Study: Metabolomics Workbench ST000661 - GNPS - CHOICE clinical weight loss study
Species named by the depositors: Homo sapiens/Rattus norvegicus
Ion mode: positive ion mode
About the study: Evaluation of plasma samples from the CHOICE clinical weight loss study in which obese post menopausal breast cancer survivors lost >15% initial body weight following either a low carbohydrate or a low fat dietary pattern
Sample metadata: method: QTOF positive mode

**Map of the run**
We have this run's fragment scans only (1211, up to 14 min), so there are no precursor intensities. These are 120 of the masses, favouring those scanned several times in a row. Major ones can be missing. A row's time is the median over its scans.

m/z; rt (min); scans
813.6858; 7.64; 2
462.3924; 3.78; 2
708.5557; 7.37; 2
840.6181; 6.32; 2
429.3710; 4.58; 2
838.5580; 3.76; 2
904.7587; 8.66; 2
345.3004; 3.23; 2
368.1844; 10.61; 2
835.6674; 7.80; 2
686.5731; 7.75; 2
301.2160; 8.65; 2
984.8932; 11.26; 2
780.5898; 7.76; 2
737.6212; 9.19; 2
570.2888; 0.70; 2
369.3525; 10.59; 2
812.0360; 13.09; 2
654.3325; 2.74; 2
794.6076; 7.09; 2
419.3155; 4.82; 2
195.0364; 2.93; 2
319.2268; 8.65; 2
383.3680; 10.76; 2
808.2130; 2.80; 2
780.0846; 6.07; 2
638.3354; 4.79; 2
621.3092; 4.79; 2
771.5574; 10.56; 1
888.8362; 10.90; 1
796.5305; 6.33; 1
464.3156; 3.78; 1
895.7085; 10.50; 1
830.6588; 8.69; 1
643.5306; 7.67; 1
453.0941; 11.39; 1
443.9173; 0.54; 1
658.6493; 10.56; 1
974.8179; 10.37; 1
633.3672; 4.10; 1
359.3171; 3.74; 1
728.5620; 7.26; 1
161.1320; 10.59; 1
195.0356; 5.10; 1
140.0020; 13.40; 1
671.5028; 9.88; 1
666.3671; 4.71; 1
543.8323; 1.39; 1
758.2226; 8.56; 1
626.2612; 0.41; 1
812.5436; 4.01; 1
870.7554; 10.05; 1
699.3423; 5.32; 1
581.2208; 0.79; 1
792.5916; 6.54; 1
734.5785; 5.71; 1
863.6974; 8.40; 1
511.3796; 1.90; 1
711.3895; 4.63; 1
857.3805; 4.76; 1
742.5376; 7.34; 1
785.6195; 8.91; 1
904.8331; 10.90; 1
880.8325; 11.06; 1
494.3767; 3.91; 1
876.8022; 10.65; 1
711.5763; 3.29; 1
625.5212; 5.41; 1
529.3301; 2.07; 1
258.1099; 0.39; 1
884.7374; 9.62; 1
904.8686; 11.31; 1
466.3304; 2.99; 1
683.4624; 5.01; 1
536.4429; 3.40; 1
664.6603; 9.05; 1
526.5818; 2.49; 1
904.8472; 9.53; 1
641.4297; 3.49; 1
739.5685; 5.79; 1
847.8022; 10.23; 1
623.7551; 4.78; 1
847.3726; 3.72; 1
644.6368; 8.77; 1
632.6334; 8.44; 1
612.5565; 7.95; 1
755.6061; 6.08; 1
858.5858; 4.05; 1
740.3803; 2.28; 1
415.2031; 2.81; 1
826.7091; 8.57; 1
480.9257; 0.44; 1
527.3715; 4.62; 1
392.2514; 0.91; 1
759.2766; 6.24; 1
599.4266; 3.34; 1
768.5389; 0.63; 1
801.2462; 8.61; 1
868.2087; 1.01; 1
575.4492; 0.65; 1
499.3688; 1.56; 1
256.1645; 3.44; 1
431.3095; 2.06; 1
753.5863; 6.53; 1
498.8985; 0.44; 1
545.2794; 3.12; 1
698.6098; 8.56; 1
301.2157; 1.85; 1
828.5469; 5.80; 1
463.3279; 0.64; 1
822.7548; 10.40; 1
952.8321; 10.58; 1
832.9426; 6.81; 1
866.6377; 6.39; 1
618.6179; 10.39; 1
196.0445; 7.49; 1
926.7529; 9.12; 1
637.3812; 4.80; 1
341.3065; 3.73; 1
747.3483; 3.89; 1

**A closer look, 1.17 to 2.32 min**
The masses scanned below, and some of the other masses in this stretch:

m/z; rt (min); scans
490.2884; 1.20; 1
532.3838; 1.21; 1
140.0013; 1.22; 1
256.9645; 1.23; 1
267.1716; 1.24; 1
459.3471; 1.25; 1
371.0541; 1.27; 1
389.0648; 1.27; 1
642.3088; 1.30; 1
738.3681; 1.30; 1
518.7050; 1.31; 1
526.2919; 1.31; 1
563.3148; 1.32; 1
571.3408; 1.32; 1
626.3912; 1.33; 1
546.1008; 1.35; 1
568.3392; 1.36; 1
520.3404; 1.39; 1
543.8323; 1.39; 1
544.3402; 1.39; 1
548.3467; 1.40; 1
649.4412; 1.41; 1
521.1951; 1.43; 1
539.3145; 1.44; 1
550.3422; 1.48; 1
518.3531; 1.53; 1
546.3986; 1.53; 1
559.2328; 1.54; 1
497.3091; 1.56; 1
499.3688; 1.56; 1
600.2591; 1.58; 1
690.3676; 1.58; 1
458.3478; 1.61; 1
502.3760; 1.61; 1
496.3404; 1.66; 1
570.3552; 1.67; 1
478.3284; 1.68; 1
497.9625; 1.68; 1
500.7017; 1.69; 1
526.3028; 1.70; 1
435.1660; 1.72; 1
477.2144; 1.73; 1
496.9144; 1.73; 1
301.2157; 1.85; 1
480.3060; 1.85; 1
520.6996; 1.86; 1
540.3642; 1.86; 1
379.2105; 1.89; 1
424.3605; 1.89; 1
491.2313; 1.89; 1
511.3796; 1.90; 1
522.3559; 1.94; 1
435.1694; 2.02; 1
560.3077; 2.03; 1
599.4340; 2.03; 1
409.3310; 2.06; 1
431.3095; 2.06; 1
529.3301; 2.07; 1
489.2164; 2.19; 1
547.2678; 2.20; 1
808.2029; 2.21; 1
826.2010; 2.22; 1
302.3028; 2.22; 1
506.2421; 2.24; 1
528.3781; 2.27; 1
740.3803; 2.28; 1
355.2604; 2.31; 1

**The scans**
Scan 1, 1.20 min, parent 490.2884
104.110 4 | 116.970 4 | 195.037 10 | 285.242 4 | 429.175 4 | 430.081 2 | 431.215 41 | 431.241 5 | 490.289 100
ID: Tentative composition C22H46NNaO7P+.

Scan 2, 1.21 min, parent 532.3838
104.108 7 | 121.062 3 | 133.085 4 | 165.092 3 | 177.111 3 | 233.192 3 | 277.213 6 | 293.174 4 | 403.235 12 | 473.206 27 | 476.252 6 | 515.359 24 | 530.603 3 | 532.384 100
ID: Ion formula C28H54NO8+; adduct and structure open. This scan alone may not settle the call.

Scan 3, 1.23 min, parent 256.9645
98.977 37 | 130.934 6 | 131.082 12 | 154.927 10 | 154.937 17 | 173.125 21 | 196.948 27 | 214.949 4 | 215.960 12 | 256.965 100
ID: Likely inorganic or metal-containing ion.

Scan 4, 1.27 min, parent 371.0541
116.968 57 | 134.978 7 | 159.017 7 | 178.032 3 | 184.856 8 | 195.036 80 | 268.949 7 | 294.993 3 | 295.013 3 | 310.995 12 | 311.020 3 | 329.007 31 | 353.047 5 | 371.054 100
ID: Likely metal adduct ion.

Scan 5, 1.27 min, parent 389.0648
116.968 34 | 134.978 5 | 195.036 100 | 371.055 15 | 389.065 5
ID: The ion at 195.036 would be the monomer if this is a proton-bound dimer. Losses from the precursor: H2O to 371.055.

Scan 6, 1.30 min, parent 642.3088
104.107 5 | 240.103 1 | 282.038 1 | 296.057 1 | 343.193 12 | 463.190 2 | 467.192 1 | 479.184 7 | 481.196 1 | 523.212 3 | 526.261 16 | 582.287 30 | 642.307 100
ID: Losses from the precursor: C2H4O2 to 582.287. Small ions: 104.107 C5H14NO+. Possible markers: 104.107 (choline).

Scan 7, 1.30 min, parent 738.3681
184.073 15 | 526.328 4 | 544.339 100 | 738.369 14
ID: Formula candidates: C30H61NO17P+ 0.11; C35H57NNaO14+ 0.10.

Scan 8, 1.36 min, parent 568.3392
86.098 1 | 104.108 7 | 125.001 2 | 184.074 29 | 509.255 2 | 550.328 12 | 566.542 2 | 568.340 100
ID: [M+H]+ of LPC 22:6, C30H50NO7P (rule-based lipid annotation). Double-bond position and branching are not determined.
Peak formulas, by exact mass:
568.340 = C30H51NO7P+ (precursor)
550.328 = C30H49NO6P+ loss of H2O
184.074 = C5H15NO4P+
125.001 = C2H6O4P+

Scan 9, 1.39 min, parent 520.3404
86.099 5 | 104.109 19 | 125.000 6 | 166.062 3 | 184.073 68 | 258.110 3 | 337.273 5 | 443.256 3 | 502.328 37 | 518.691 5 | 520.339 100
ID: lysophosphatidylcholine; LPC 18:2; C26H50NO7P; [M+H]+.
Peak formulas, by exact mass:
520.339 = C26H51NO7P+ (precursor)
502.328 = C26H49NO6P+ loss of H2O
337.273 = C21H37O3+ loss of C5H14NO4P
258.110 = C8H21NO6P+
184.073 = C5H15NO4P+
125.000 = C2H6O4P+

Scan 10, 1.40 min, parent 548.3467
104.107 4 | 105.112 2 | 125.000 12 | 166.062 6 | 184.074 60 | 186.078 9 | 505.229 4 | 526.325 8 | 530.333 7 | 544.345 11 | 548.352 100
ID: Small ions: 104.107 C5H14NO+. Formula candidates: C31H47N3NaO4+ 0.09.

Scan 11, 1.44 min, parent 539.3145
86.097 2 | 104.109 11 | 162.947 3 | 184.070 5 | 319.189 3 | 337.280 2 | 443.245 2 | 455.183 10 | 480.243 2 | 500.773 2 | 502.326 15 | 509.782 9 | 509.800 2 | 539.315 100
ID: Losses from the precursor: C3H9N to 480.243. Small ions: 86.097 C5H12N+.

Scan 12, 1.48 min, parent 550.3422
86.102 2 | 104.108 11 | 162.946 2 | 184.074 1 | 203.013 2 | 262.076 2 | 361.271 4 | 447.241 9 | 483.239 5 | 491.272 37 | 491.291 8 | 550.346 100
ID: Small ions: 104.108 C5H14NO+. Possible markers: 104.108 (choline). Formula candidates: C27H54NO6P2+ 0.38.

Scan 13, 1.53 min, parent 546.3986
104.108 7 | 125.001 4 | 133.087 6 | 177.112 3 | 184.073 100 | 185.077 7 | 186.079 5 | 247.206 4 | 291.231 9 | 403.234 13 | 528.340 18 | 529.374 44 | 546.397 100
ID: Small ions: 133.087 C6H13O3+, 104.108 C5H14NO+.

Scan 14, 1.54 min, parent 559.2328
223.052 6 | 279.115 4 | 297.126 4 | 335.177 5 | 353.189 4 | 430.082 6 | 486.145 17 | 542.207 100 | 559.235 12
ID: Losses from the precursor: NH3 to 542.207. Formula candidates: C25H39N2O10S+ 0.44; C32H32N4NaO4+ 0.18.

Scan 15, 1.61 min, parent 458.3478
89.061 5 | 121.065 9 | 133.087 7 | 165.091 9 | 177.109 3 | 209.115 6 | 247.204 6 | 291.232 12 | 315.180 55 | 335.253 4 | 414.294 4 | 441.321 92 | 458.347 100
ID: Tentatively CCCCCCC(C)(C)c1ccc(OCCOCCOCCOCCOCCO)cc1 or a related isomer (C25H44O6, [M+NH4]+). This scan alone may not settle the call.
Possible structures for C25H44O6 [M+NH4]+ (probability):
CCCCCCC(C)(C)c1ccc(OCCOCCOCCOCCOCCO)cc1 (36%)
CCCCCCCCCc1ccc(OCCOCCOCCOCCOCCO)cc1 (10%)
CCC(C)CCC(CC)c1ccc(OCCOCCOCCOCCOCCO)cc1 (3%)
none of these (51%)
Peak formulas, by exact mass:
458.347 = C25H48NO6+ (precursor)
441.321 = C25H45O6+ loss of NH3
315.180 = C16H27O6+ loss of C9H21N
165.091 = C10H13O2+
121.065 = C8H9O+

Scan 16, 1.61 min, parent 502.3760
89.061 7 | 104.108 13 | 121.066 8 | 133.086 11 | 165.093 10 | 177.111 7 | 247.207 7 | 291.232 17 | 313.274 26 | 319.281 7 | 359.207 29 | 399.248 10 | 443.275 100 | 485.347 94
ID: Tentative composition C27H52NO7+.
Peak formulas, by exact mass:
485.347 = C27H49O7+ loss of NH3
359.207 = C18H31O7+ loss of C9H21N
313.274 = C19H37O3+ loss of C8H15NO4
121.066 = C8H9O+

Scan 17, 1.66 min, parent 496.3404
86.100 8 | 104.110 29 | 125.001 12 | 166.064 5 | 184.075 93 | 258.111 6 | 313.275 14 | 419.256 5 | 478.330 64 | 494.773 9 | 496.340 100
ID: Ion formula C24H51NO7P+; adduct and structure open. May be an in-source fragment.

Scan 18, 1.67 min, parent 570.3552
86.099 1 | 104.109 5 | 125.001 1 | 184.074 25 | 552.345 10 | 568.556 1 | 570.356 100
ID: Likely the lipid LPC 22:5 (C30H52NO7P, [M+H]+). This scan alone may not settle the call.
Peak formulas, by exact mass:
570.356 = C30H53NO7P+ (precursor)
552.345 = C30H51NO6P+ loss of H2O
184.074 = C5H15NO4P+
125.001 = C2H6O4P+

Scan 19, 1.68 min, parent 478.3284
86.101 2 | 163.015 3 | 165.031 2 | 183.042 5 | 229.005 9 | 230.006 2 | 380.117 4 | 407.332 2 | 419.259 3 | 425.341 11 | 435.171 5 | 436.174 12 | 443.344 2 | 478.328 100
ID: Tentative composition C24H49NO6P+. This scan alone may not settle the call.

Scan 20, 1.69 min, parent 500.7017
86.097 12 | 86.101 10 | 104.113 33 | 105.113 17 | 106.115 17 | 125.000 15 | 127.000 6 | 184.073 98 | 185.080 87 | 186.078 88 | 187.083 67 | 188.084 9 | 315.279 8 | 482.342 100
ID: Small ions: 105.113 C3H13N4+, 86.097 C5H12N+.

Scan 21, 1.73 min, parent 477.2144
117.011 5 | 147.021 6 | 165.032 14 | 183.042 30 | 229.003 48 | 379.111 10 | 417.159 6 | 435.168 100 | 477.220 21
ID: Tentative composition C22H39O7P2+. Likely class: Benzene and substituted derivatives.
Peak formulas, by exact mass:
477.220 = C22H39O7P2+ (precursor)
435.168 = C19H33O7P2+ loss of C3H6
417.159 = C19H31O6P2+ loss of C3H8O
229.003 = C5H11O6P2+
165.032 = C5H10O4P+
147.021 = C5H8O3P+

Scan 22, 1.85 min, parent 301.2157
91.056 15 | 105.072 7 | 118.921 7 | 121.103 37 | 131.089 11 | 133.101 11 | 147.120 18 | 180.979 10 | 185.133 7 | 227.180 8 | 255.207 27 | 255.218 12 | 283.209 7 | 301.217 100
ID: Ion formula C20H29O2+; adduct and structure open.

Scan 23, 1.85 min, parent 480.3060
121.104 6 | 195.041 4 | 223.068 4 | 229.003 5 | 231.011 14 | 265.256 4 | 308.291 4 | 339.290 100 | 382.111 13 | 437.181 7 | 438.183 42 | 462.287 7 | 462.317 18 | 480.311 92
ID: Lipid: LPE 18:1 (C23H46NO7P, [M+H]+).
Peak formulas, by exact mass:
480.311 = C23H47NO7P+ (precursor)
339.290 = C21H39O3+ loss of C2H8NO4P

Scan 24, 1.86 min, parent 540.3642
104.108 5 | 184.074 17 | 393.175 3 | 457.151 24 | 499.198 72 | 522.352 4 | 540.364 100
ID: Ion formula C26H55NO8P+; adduct and structure open. This scan alone may not settle the call.

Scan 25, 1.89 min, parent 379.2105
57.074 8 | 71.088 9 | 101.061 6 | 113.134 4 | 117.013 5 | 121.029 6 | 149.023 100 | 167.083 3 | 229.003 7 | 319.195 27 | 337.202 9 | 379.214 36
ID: Formula candidates: C21H31O6+ 0.09.

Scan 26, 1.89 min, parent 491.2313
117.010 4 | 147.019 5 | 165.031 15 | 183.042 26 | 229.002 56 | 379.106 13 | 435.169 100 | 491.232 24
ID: Tentative composition C23H41O7P2+.
Peak formulas, by exact mass:
491.232 = C23H41O7P2+ (precursor)
435.169 = C19H33O7P2+ loss of C4H8
379.106 = C15H25O7P2+ loss of C8H16
229.002 = C5H11O6P2+
165.031 = C5H10O4P+

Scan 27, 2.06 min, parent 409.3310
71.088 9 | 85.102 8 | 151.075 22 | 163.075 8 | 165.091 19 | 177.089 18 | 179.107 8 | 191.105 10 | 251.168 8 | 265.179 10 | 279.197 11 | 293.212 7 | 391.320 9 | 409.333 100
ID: Tentative composition C25H45O4+. This scan alone may not settle the call.
Peak formulas, by exact mass:
409.333 = C25H45O4+ (precursor)
391.320 = C25H43O3+ loss of H2O
293.212 = C18H29O3+ loss of C7H16O
279.197 = C17H27O3+ loss of C8H18O
265.179 = C16H25O3+ loss of C9H20O
179.107 = C11H15O2+
165.091 = C10H13O2+
163.075 = C10H11O2+
151.075 = C9H11O2+
85.102 = C6H13+

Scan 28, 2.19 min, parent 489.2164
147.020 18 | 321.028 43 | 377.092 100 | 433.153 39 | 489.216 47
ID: Tentative composition C23H39O7P2+. Another ion of the same compound would help confirm this.
Peak formulas, by exact mass:
489.216 = C23H39O7P2+ (precursor)
433.153 = C19H31O7P2+ loss of C4H8
377.092 = C15H23O7P2+ loss of C8H16
321.028 = C11H15O7P2+ loss of C12H24
147.020 = C5H8O3P+

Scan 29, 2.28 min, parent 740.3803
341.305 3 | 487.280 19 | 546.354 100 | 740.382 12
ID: Formula candidates: C44H54NO9+ 0.20.

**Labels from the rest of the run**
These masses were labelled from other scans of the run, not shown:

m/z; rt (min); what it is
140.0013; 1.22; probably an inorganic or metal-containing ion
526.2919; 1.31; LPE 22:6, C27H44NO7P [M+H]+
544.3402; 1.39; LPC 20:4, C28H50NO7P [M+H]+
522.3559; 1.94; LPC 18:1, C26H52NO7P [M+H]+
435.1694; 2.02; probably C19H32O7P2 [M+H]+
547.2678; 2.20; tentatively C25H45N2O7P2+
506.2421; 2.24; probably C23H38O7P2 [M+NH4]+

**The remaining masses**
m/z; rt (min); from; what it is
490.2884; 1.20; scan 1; tentatively C22H46NNaO7P+
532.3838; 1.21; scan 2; probably C28H54NO8+
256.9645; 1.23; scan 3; probably an inorganic or metal-containing ion
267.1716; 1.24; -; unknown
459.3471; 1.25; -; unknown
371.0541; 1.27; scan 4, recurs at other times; probably a metal adduct ion (perhaps background, or a peak's tail)
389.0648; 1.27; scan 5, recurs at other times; unknown (perhaps background, or a peak's tail)
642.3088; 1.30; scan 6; unknown
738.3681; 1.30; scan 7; unknown
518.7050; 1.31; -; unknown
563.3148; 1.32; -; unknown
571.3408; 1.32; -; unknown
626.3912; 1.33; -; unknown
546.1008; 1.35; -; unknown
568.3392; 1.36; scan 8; LPC 22:6, C30H50NO7P [M+H]+
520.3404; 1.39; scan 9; LPC 18:2, C26H50NO7P [M+H]+
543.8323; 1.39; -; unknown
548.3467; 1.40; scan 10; unknown
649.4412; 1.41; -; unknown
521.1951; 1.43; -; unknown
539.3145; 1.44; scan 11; unknown
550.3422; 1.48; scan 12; unknown
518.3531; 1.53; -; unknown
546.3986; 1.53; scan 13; unknown
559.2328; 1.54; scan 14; unknown
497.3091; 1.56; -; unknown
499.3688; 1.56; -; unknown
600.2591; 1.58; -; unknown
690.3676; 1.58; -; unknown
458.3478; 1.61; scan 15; tentatively CCCCCCC(C)(C)c1ccc(OCCOCCOCCOCCOCCO)cc1 or an isomer, C25H44O6 [M+NH4]+, usually a lab contaminant
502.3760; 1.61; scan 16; tentatively C27H52NO7+
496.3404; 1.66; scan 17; probably C24H51NO7P+
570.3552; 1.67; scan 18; likely LPC 22:5, C30H52NO7P [M+H]+
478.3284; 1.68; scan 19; tentatively C24H49NO6P+
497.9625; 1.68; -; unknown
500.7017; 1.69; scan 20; unknown
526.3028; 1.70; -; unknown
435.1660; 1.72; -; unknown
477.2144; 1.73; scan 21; tentatively C22H39O7P2+
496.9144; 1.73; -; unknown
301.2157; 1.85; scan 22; probably C20H29O2+
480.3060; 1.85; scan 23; LPE 18:1, C23H46NO7P [M+H]+
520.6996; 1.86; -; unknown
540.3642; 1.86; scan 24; probably C26H55NO8P+
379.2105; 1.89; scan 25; unknown
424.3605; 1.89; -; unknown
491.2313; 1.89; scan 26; tentatively C23H41O7P2+
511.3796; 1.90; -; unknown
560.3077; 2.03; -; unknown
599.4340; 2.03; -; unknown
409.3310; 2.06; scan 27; tentatively C25H45O4+
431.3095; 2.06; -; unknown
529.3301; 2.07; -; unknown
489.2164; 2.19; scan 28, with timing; probably [M+H]+ of the molecule that gives 506.2421 (C23H38O7P2)
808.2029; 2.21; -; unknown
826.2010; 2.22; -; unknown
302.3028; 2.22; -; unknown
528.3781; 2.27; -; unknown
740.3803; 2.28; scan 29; unknown
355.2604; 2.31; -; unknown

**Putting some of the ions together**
- At 2.24 min, 2 masses probably come from one molecule, C23H38O7P2: 506.2421 [M+NH4]+ and 489.2164 [M+H]+.